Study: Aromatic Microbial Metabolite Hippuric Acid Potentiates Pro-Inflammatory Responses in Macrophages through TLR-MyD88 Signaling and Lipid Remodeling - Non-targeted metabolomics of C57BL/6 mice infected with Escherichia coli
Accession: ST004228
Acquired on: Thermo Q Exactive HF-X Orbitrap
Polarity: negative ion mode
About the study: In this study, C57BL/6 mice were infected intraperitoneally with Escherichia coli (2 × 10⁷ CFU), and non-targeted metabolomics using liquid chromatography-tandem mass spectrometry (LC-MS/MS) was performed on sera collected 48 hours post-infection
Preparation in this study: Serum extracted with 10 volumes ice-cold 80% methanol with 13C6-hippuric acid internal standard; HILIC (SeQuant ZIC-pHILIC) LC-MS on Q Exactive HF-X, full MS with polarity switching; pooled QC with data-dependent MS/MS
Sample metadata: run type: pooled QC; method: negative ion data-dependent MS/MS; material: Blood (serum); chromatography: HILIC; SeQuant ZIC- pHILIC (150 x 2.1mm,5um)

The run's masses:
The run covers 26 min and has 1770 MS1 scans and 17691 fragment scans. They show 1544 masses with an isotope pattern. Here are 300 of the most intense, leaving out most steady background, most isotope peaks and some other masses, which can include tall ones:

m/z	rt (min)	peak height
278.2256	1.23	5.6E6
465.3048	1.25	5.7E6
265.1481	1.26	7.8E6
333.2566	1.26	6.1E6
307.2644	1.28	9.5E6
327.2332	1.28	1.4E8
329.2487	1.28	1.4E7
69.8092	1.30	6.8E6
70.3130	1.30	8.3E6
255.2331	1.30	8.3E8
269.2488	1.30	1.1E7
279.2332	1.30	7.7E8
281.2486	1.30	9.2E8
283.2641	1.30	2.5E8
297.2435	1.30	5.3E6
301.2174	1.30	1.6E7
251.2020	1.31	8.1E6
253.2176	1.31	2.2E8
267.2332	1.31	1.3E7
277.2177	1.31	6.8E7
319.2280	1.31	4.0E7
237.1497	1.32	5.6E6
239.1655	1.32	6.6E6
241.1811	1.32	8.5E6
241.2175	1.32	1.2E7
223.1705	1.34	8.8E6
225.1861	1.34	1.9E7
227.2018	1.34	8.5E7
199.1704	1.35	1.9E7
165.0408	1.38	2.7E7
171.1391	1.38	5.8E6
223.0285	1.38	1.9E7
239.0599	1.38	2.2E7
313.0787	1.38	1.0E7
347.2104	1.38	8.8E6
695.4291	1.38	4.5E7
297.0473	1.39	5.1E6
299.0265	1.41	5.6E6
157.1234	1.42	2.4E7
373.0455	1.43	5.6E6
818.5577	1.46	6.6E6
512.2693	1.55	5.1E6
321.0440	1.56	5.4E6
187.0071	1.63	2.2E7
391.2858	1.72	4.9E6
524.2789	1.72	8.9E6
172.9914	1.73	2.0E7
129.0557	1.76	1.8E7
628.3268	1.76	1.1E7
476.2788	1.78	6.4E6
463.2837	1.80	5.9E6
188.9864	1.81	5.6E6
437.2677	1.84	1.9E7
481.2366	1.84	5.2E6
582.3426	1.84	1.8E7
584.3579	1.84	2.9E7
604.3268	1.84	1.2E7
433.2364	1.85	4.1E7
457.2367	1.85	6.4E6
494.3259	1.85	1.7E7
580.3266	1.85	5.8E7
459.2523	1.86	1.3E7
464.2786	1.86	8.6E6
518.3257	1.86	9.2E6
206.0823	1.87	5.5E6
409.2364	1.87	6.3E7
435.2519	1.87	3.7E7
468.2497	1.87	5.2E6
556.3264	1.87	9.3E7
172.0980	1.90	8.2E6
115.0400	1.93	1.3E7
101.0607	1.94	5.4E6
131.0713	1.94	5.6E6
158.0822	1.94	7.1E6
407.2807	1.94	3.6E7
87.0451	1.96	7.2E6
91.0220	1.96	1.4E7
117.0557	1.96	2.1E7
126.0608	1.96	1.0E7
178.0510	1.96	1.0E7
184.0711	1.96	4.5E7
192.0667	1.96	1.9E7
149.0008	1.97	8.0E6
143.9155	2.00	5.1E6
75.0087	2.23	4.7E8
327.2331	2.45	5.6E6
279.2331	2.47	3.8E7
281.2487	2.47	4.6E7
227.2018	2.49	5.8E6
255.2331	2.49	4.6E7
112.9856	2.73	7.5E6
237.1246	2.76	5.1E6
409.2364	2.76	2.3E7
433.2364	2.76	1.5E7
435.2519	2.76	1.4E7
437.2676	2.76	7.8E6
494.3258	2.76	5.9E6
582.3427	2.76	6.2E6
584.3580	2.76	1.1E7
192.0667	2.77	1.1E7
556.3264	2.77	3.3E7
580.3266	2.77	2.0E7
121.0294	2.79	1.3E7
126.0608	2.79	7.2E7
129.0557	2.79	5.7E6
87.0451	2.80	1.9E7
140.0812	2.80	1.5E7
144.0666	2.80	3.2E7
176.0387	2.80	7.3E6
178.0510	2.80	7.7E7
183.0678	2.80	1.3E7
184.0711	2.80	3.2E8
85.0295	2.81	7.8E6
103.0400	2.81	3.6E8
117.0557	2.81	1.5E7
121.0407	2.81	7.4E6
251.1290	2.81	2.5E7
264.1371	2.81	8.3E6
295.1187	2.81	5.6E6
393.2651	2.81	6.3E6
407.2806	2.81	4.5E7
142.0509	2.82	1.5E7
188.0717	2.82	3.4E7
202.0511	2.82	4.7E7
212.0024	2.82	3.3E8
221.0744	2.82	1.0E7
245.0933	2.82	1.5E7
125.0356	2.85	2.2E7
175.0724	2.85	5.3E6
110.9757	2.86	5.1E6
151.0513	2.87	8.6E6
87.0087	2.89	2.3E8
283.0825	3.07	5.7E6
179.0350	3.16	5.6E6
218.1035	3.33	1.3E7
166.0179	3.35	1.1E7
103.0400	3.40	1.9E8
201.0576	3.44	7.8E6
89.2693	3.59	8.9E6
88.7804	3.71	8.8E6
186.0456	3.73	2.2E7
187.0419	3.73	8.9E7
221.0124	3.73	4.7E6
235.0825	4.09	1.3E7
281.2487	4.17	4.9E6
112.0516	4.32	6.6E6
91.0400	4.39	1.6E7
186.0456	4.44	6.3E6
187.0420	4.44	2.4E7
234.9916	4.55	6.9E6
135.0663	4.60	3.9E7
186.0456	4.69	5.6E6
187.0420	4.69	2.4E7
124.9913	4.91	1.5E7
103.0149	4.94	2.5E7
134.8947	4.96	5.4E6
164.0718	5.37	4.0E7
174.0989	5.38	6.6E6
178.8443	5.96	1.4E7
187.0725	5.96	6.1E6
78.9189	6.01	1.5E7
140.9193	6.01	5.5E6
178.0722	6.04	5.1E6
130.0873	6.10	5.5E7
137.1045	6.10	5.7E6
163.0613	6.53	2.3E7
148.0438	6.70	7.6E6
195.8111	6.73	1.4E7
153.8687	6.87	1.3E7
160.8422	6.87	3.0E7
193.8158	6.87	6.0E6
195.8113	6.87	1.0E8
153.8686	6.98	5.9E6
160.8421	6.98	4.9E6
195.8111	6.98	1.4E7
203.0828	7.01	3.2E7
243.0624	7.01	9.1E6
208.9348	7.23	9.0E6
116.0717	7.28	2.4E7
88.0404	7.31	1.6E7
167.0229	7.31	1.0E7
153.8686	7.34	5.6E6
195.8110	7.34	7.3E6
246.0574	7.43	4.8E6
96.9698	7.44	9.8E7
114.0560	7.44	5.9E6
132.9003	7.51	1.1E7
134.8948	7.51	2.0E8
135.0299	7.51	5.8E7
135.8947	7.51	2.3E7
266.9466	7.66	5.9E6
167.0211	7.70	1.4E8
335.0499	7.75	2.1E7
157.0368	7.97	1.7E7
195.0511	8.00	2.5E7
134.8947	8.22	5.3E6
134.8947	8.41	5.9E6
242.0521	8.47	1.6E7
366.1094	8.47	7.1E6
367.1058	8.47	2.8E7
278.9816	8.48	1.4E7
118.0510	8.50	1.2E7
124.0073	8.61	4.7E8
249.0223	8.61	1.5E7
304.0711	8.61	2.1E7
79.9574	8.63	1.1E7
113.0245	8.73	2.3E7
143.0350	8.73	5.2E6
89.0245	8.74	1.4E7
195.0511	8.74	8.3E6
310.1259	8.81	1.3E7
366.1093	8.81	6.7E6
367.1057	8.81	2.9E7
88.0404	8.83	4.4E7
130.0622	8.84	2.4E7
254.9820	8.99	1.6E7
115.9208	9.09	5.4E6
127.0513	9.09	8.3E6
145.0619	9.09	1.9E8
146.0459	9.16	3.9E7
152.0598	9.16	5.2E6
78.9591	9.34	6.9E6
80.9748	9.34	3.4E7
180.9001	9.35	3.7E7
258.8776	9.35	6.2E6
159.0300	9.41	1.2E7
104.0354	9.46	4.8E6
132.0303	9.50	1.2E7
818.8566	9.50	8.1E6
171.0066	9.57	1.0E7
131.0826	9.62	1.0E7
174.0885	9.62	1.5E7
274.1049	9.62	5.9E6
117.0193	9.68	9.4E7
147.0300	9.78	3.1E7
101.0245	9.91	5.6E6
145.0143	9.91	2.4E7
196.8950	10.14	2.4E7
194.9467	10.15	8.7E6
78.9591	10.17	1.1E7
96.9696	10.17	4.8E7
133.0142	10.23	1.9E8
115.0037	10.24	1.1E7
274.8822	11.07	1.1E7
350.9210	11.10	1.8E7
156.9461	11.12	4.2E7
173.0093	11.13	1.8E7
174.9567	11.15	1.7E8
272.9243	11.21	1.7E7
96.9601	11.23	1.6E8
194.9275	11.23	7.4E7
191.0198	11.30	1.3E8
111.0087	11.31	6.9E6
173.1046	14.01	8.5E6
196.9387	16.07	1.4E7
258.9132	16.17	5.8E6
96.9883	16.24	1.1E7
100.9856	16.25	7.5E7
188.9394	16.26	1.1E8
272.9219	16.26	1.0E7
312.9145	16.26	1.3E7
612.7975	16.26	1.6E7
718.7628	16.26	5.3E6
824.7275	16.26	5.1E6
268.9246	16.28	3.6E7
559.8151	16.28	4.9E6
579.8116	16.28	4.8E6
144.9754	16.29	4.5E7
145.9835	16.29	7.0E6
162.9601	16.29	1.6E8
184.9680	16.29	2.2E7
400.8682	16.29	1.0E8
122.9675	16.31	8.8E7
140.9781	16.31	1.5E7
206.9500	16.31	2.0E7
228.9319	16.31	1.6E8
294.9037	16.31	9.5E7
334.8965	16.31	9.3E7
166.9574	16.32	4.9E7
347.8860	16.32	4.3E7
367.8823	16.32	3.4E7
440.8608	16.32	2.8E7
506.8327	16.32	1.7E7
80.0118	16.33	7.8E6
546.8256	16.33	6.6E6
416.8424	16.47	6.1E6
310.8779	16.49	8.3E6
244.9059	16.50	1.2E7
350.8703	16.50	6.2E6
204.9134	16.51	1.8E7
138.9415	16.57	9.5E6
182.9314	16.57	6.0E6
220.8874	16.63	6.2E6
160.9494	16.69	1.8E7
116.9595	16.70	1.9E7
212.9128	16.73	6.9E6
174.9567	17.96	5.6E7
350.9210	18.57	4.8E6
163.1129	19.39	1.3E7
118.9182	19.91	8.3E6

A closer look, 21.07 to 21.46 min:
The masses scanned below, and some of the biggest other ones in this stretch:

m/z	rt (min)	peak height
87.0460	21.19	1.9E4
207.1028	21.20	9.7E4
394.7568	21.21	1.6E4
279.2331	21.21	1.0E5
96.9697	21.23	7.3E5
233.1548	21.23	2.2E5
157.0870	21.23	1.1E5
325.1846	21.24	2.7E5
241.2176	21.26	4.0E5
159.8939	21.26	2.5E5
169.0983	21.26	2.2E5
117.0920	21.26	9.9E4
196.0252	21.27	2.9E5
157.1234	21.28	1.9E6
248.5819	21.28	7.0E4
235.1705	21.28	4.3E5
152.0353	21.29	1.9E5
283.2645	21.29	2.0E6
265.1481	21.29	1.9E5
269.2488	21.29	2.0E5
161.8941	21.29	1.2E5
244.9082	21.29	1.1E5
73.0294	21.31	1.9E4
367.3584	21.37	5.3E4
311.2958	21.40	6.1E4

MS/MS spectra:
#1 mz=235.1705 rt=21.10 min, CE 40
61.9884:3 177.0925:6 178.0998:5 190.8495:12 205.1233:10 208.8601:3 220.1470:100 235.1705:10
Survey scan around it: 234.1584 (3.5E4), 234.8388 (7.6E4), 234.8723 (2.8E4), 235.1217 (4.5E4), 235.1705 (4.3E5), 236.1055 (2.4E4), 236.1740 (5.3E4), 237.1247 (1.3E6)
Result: C15H23O2-; most likely C15H24O2 as [M-H]-. No structure assigned. (p = 1.00). Likely class: Phenols.
Peak formulas, by exact mass:
- 177.0925 C11H13O2- (loss of C4H10)
- 205.1233 C13H17O2- (loss of C2H6)
- 220.1470 C14H20O2-•
- 235.1705 precursor
Structure candidates for C15H24O2 [M-H]-, most likely first:
- 2,6-di-tert-butyl-4-methoxyphenol, COc1cc(C(C)(C)C)c(O)c(C(C)(C)C)c1: 0.31
- 2,5-Di-tert-butyl-4-methoxyphenol, COc1cc(C(C)(C)C)c(O)cc1C(C)(C)C: 0.16
- not listed: 0.53

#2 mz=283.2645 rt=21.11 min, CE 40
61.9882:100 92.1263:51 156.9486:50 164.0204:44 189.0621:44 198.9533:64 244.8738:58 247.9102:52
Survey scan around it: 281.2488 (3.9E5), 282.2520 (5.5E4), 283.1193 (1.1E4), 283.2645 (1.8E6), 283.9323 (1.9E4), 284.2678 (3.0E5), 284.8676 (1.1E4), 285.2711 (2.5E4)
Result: Best ion formula, uncertain: C18H35O2-. Much of the strong signal is not assigned to this ion.

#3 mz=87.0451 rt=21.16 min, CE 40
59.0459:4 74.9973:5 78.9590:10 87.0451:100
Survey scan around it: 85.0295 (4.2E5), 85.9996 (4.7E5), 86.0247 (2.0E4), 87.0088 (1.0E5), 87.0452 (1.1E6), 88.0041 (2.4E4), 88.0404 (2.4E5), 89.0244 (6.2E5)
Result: Best ion formula, uncertain: C4H7O2-.

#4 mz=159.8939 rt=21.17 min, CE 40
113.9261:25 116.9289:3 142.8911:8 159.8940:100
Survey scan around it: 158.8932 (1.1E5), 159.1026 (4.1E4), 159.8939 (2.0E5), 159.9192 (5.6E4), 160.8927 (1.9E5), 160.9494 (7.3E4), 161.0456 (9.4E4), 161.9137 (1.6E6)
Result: Likely inorganic or metal-containing ion. (p = 0.80)

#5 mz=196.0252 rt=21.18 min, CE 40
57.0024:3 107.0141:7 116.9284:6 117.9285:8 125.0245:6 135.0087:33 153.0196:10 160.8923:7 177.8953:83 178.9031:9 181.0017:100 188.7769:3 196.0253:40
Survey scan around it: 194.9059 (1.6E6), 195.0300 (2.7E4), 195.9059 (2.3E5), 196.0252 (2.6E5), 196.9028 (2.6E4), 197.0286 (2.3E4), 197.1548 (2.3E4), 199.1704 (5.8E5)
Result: C8H6NO5-; most likely C8H7NO5 as [M-H]-. No structure assigned. (p = 1.00).
Peak formulas, by exact mass:
- 125.0245 C6H5O3- (loss of C2HNO2)
- 153.0196 C7H5O4- (loss of HNCO)
- 196.0253 precursor
Structure candidates for C8H7NO5 [M-H]-, most likely first:
- 5-Nitrovanillin, COc1cc(C=O)cc([N+](=O)[O-])c1O: 0.60
- (4-hydroxy-3-methoxyphenyl)-nitromethanone, COc1cc(C(=O)[N+](=O)[O-])ccc1O: 0.03
- not listed: 0.37

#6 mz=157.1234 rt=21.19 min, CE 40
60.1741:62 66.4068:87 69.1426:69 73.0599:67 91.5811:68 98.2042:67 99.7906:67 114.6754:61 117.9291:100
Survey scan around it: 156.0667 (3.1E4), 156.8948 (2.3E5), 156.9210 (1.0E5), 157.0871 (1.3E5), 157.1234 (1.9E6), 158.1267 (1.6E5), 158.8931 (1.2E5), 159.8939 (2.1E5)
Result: Ion formula C9H17O2-; adduct and structure open. This scan alone may not settle the call. Much of the strong signal is not assigned to this ion.

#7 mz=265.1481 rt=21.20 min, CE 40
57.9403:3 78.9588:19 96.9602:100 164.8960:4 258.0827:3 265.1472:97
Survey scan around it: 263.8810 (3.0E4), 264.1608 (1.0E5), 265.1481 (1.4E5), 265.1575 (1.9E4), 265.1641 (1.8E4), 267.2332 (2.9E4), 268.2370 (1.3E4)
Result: C12H25O4S-; most likely C12H26O4S as [M-H]-. No structure assigned. (p = 0.88).
Peak formulas, by exact mass:
- 96.9602 HO4S- (loss of C12H24)
- 265.1472 precursor

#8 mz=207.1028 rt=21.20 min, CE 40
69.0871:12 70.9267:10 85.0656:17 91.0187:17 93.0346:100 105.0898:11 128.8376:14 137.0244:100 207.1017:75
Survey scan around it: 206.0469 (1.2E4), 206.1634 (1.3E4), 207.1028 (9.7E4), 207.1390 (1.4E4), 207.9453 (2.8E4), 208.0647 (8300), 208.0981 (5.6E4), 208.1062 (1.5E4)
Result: C12H15O3-; most likely C12H16O3 as [M-H]-. No structure assigned. (p = 0.98).
Peak formulas, by exact mass:
- 85.0656 C5H9O- (loss of C7H6O2)
- 93.0346 C6H5O- (loss of C6H10O2)
- 137.0244 C7H5O3- (loss of C5H10)
- 207.1017 precursor
Structure candidates for C12H16O3 [M-H]-, most likely first:
- Isoamyl salicylate, CC(C)CCOC(=O)c1ccccc1O: 0.45
- Amyl salicylate, CCCCCOC(=O)c1ccccc1O: 0.21
- 2-methylbutyl 2-hydroxybenzoate, CCC(C)COC(=O)c1ccccc1O: 0.04
- not listed: 0.30

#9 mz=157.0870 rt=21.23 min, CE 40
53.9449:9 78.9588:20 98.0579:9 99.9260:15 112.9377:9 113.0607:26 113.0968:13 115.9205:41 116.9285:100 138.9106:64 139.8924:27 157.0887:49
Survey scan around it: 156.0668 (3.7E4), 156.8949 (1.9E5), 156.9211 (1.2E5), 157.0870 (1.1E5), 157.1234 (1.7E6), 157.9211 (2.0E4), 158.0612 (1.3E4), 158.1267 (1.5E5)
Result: C8H13O3-; most likely C8H14O3 as [M-H]-. No structure assigned. The spectrum may be mixed.

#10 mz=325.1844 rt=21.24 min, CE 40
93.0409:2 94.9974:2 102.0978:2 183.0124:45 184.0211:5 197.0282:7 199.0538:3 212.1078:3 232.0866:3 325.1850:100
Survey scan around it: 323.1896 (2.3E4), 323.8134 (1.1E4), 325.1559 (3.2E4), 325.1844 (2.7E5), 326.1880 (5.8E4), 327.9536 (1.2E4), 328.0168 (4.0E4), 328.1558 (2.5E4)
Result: C18H29O3S-; most likely C18H30O3S as [M-H]-. No structure assigned. This scan alone may not settle the call. (p = 0.93).
Peak formulas, by exact mass:
- 183.0124 C8H7O3S- (loss of C10H22)
- 197.0282 C9H9O3S- (loss of C9H20)
- 325.1850 precursor
Structure candidates for C18H30O3S [M-H]-, most likely first:
- 4-dodecan-3-ylbenzenesulfonic acid, CCCCCCCCCC(CC)c1ccc(S(=O)(=O)O)cc1: 0.16
- 4-dodecan-6-ylbenzenesulfonic acid, CCCCCCC(CCCCC)c1ccc(S(=O)(=O)O)cc1: 0.11
- 4-dodecan-2-ylbenzenesulfonic acid, CCCCCCCCCCC(C)c1ccc(S(=O)(=O)O)cc1: 0.06
- Dodecylbenzenesulfonic acid, CCCCCCCCCCCCc1ccc(S(=O)(=O)O)cc1: 0.05
- not listed: 0.62

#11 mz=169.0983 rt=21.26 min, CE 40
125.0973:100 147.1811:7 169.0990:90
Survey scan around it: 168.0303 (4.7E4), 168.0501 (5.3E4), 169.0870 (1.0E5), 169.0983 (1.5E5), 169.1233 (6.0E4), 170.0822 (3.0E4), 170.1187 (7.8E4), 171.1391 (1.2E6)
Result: Ion formula C8H13N2O2-; adduct and structure open. This scan alone may not settle the call. The spectrum may be mixed.

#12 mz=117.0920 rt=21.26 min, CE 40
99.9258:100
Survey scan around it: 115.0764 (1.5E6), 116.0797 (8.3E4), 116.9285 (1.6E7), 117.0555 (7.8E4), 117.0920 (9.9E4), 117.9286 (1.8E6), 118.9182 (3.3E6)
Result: Best ion formula, uncertain: C6H13O2-. This scan alone may not settle the call. The spectrum may be mixed.

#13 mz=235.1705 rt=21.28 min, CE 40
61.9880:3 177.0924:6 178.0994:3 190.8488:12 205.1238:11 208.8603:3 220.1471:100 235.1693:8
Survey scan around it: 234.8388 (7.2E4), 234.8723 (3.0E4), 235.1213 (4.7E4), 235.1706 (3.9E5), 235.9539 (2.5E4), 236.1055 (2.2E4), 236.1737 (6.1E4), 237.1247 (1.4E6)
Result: Tentative formulas, best first: C15H23O2- 0.87. The first would be C15H24O2 as [M-H]-. If C15H23O2-: fragments: 205.1238 C13H17O2-, 177.0924 C11H13O2-.

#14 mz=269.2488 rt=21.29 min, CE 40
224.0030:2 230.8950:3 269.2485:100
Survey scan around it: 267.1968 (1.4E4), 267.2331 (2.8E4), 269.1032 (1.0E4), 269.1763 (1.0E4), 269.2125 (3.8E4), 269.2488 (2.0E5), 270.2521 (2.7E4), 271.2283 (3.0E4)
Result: Best ion formula, uncertain: C17H33O2-. This scan alone may not settle the call.

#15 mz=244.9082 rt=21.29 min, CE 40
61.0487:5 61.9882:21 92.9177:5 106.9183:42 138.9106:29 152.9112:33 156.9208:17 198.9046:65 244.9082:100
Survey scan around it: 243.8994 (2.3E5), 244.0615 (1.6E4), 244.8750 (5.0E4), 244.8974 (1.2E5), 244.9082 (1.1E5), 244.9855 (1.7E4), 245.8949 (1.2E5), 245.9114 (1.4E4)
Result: Likely inorganic or metal-containing ion. (p = 0.80) The spectrum may be mixed.

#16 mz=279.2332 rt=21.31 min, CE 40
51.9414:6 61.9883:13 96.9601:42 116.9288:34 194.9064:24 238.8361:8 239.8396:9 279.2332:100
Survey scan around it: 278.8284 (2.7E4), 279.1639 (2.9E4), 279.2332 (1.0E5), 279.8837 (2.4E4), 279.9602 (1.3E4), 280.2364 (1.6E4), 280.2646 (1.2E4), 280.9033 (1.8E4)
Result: Best ion formula, uncertain: C18H31O2-.

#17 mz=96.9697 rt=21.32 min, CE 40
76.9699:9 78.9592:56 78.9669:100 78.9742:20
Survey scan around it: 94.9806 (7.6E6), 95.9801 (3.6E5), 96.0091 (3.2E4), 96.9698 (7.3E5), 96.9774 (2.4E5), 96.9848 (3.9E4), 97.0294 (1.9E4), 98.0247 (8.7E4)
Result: Likely inorganic or metal-containing ion. (p = 0.80)

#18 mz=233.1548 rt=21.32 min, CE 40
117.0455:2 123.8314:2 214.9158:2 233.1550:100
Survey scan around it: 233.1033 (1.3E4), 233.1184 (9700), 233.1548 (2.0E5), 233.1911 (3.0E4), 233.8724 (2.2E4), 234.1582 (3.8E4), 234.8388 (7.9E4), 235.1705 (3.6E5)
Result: Best ion formula, uncertain: C15H21O2-.

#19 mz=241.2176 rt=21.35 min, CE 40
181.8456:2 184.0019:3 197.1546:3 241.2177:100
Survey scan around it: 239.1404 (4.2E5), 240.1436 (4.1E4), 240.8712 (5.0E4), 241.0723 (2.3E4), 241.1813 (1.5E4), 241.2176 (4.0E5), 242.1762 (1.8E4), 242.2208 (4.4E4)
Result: Best ion formula, uncertain: C15H29O2-.

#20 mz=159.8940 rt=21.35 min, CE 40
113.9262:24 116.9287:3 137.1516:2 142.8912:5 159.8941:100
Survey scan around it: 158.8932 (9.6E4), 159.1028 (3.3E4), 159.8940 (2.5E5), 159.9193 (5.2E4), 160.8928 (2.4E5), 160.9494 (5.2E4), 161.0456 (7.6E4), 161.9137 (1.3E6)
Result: Likely inorganic or metal-containing ion. (p = 0.80)

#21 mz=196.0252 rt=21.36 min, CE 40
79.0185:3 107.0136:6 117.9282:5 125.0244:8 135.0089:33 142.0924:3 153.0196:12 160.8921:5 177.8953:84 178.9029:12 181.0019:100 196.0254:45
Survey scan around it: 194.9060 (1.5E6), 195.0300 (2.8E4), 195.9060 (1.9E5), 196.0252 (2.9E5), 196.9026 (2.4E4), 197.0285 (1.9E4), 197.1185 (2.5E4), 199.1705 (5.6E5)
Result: C8H6NO5-; most likely C8H7NO5 as [M-H]-. No structure assigned. (p = 1.00).
Peak formulas, by exact mass:
- 125.0244 C6H5O3- (loss of C2HNO2)
- 153.0196 C7H5O4- (loss of HNCO)
- 196.0254 precursor
Structure candidates for C8H7NO5 [M-H]-, most likely first:
- 5-Nitrovanillin, COc1cc(C=O)cc([N+](=O)[O-])c1O: 0.60
- (4-hydroxy-3-methoxyphenyl)-nitromethanone, COc1cc(C(=O)[N+](=O)[O-])ccc1O: 0.03
- not listed: 0.37

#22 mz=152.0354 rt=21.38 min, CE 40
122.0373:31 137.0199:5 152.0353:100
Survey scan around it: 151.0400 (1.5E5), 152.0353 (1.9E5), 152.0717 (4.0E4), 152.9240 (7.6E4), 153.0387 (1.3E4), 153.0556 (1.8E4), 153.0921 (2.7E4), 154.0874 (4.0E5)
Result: C7H6NO3-; most likely C7H7NO3 as [M-H]-. No structure assigned.

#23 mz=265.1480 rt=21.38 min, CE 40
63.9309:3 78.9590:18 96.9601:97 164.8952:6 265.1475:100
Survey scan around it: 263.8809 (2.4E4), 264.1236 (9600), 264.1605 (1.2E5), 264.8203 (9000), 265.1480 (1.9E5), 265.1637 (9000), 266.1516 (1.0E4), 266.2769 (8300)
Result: C12H25O4S-; most likely C12H26O4S as [M-H]-. No structure assigned. (p = 0.84).
Peak formulas, by exact mass:
- 96.9601 HO4S- (loss of C12H24)
- 265.1475 precursor

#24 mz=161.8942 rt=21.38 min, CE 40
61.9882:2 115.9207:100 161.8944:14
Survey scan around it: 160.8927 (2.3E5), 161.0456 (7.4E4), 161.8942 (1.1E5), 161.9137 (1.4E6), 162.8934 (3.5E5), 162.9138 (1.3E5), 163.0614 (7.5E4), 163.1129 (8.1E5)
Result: Likely inorganic or metal-containing ion. (p = 0.80) The spectrum may be mixed.

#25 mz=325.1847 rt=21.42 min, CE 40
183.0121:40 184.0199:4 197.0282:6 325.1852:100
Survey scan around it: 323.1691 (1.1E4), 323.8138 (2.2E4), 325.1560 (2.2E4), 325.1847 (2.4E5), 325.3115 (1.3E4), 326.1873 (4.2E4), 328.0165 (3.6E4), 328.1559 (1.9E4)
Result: C18H29O3S-; most likely C18H30O3S as [M-H]-. No structure assigned. (p = 1.00). Likely class: Benzene and substituted derivatives.
Peak formulas, by exact mass:
- 183.0121 C8H7O3S- (loss of C10H22)
- 184.0199 C8H8O3S-•
- 197.0282 C9H9O3S- (loss of C9H20)
- 325.1852 precursor
Structure candidates for C18H30O3S [M-H]-, most likely first:
- 4-dodecan-3-ylbenzenesulfonic acid, CCCCCCCCCC(CC)c1ccc(S(=O)(=O)O)cc1: 0.09
- 4-dodecan-6-ylbenzenesulfonic acid, CCCCCCC(CCCCC)c1ccc(S(=O)(=O)O)cc1: 0.09
- 4-dodecan-2-ylbenzenesulfonic acid, CCCCCCCCCCC(C)c1ccc(S(=O)(=O)O)cc1: 0.06
- Dodecylbenzenesulfonic acid, CCCCCCCCCCCCc1ccc(S(=O)(=O)O)cc1: 0.05
- not listed: 0.71

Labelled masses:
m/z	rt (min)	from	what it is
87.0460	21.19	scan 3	tentatively C4H7O2-
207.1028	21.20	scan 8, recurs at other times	probably C12H16O3 [M-H]- (perhaps background, or a peak's tail)
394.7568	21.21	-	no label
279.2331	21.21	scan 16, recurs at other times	tentatively C18H31O2- (perhaps background, or a peak's tail)
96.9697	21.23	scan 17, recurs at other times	probably an inorganic or metal-containing ion (perhaps background, or a peak's tail)
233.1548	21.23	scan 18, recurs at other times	tentatively C15H21O2- (perhaps background, or a peak's tail)
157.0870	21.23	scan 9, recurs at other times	probably C8H14O3 [M-H]- (the spectrum may be mixed) (perhaps background, or a peak's tail)
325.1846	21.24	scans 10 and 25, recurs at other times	probably C18H30O3S [M-H]- (perhaps background, or a peak's tail)
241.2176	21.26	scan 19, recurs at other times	tentatively C15H29O2- (perhaps background, or a peak's tail)
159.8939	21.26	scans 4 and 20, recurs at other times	probably an inorganic or metal-containing ion (perhaps background, or a peak's tail)
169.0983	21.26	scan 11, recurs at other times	probably C8H13N2O2- (the spectrum may be mixed) (perhaps background, or a peak's tail)
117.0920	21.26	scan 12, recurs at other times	tentatively C6H13O2- (the spectrum may be mixed) (perhaps background, or a peak's tail)
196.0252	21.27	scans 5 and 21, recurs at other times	probably C8H7NO5 [M-H]- (perhaps background, or a peak's tail)
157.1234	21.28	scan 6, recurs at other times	probably C9H17O2- (the spectrum may be mixed) (perhaps background, or a peak's tail)
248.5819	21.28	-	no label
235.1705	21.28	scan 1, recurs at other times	probably C15H24O2 [M-H]- (perhaps background, or a peak's tail)
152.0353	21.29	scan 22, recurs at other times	probably C7H7NO3 [M-H]- (perhaps background, or a peak's tail)
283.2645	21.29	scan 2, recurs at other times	tentatively C18H35O2- (the spectrum may be mixed) (perhaps background, or a peak's tail)
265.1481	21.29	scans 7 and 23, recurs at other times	probably C12H26O4S [M-H]- (perhaps background, or a peak's tail)
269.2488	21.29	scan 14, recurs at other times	tentatively C17H33O2- (perhaps background, or a peak's tail)
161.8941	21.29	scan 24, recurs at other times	probably an inorganic or metal-containing ion (perhaps background, or a peak's tail)
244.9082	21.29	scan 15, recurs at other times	probably an inorganic or metal-containing ion (perhaps background, or a peak's tail)
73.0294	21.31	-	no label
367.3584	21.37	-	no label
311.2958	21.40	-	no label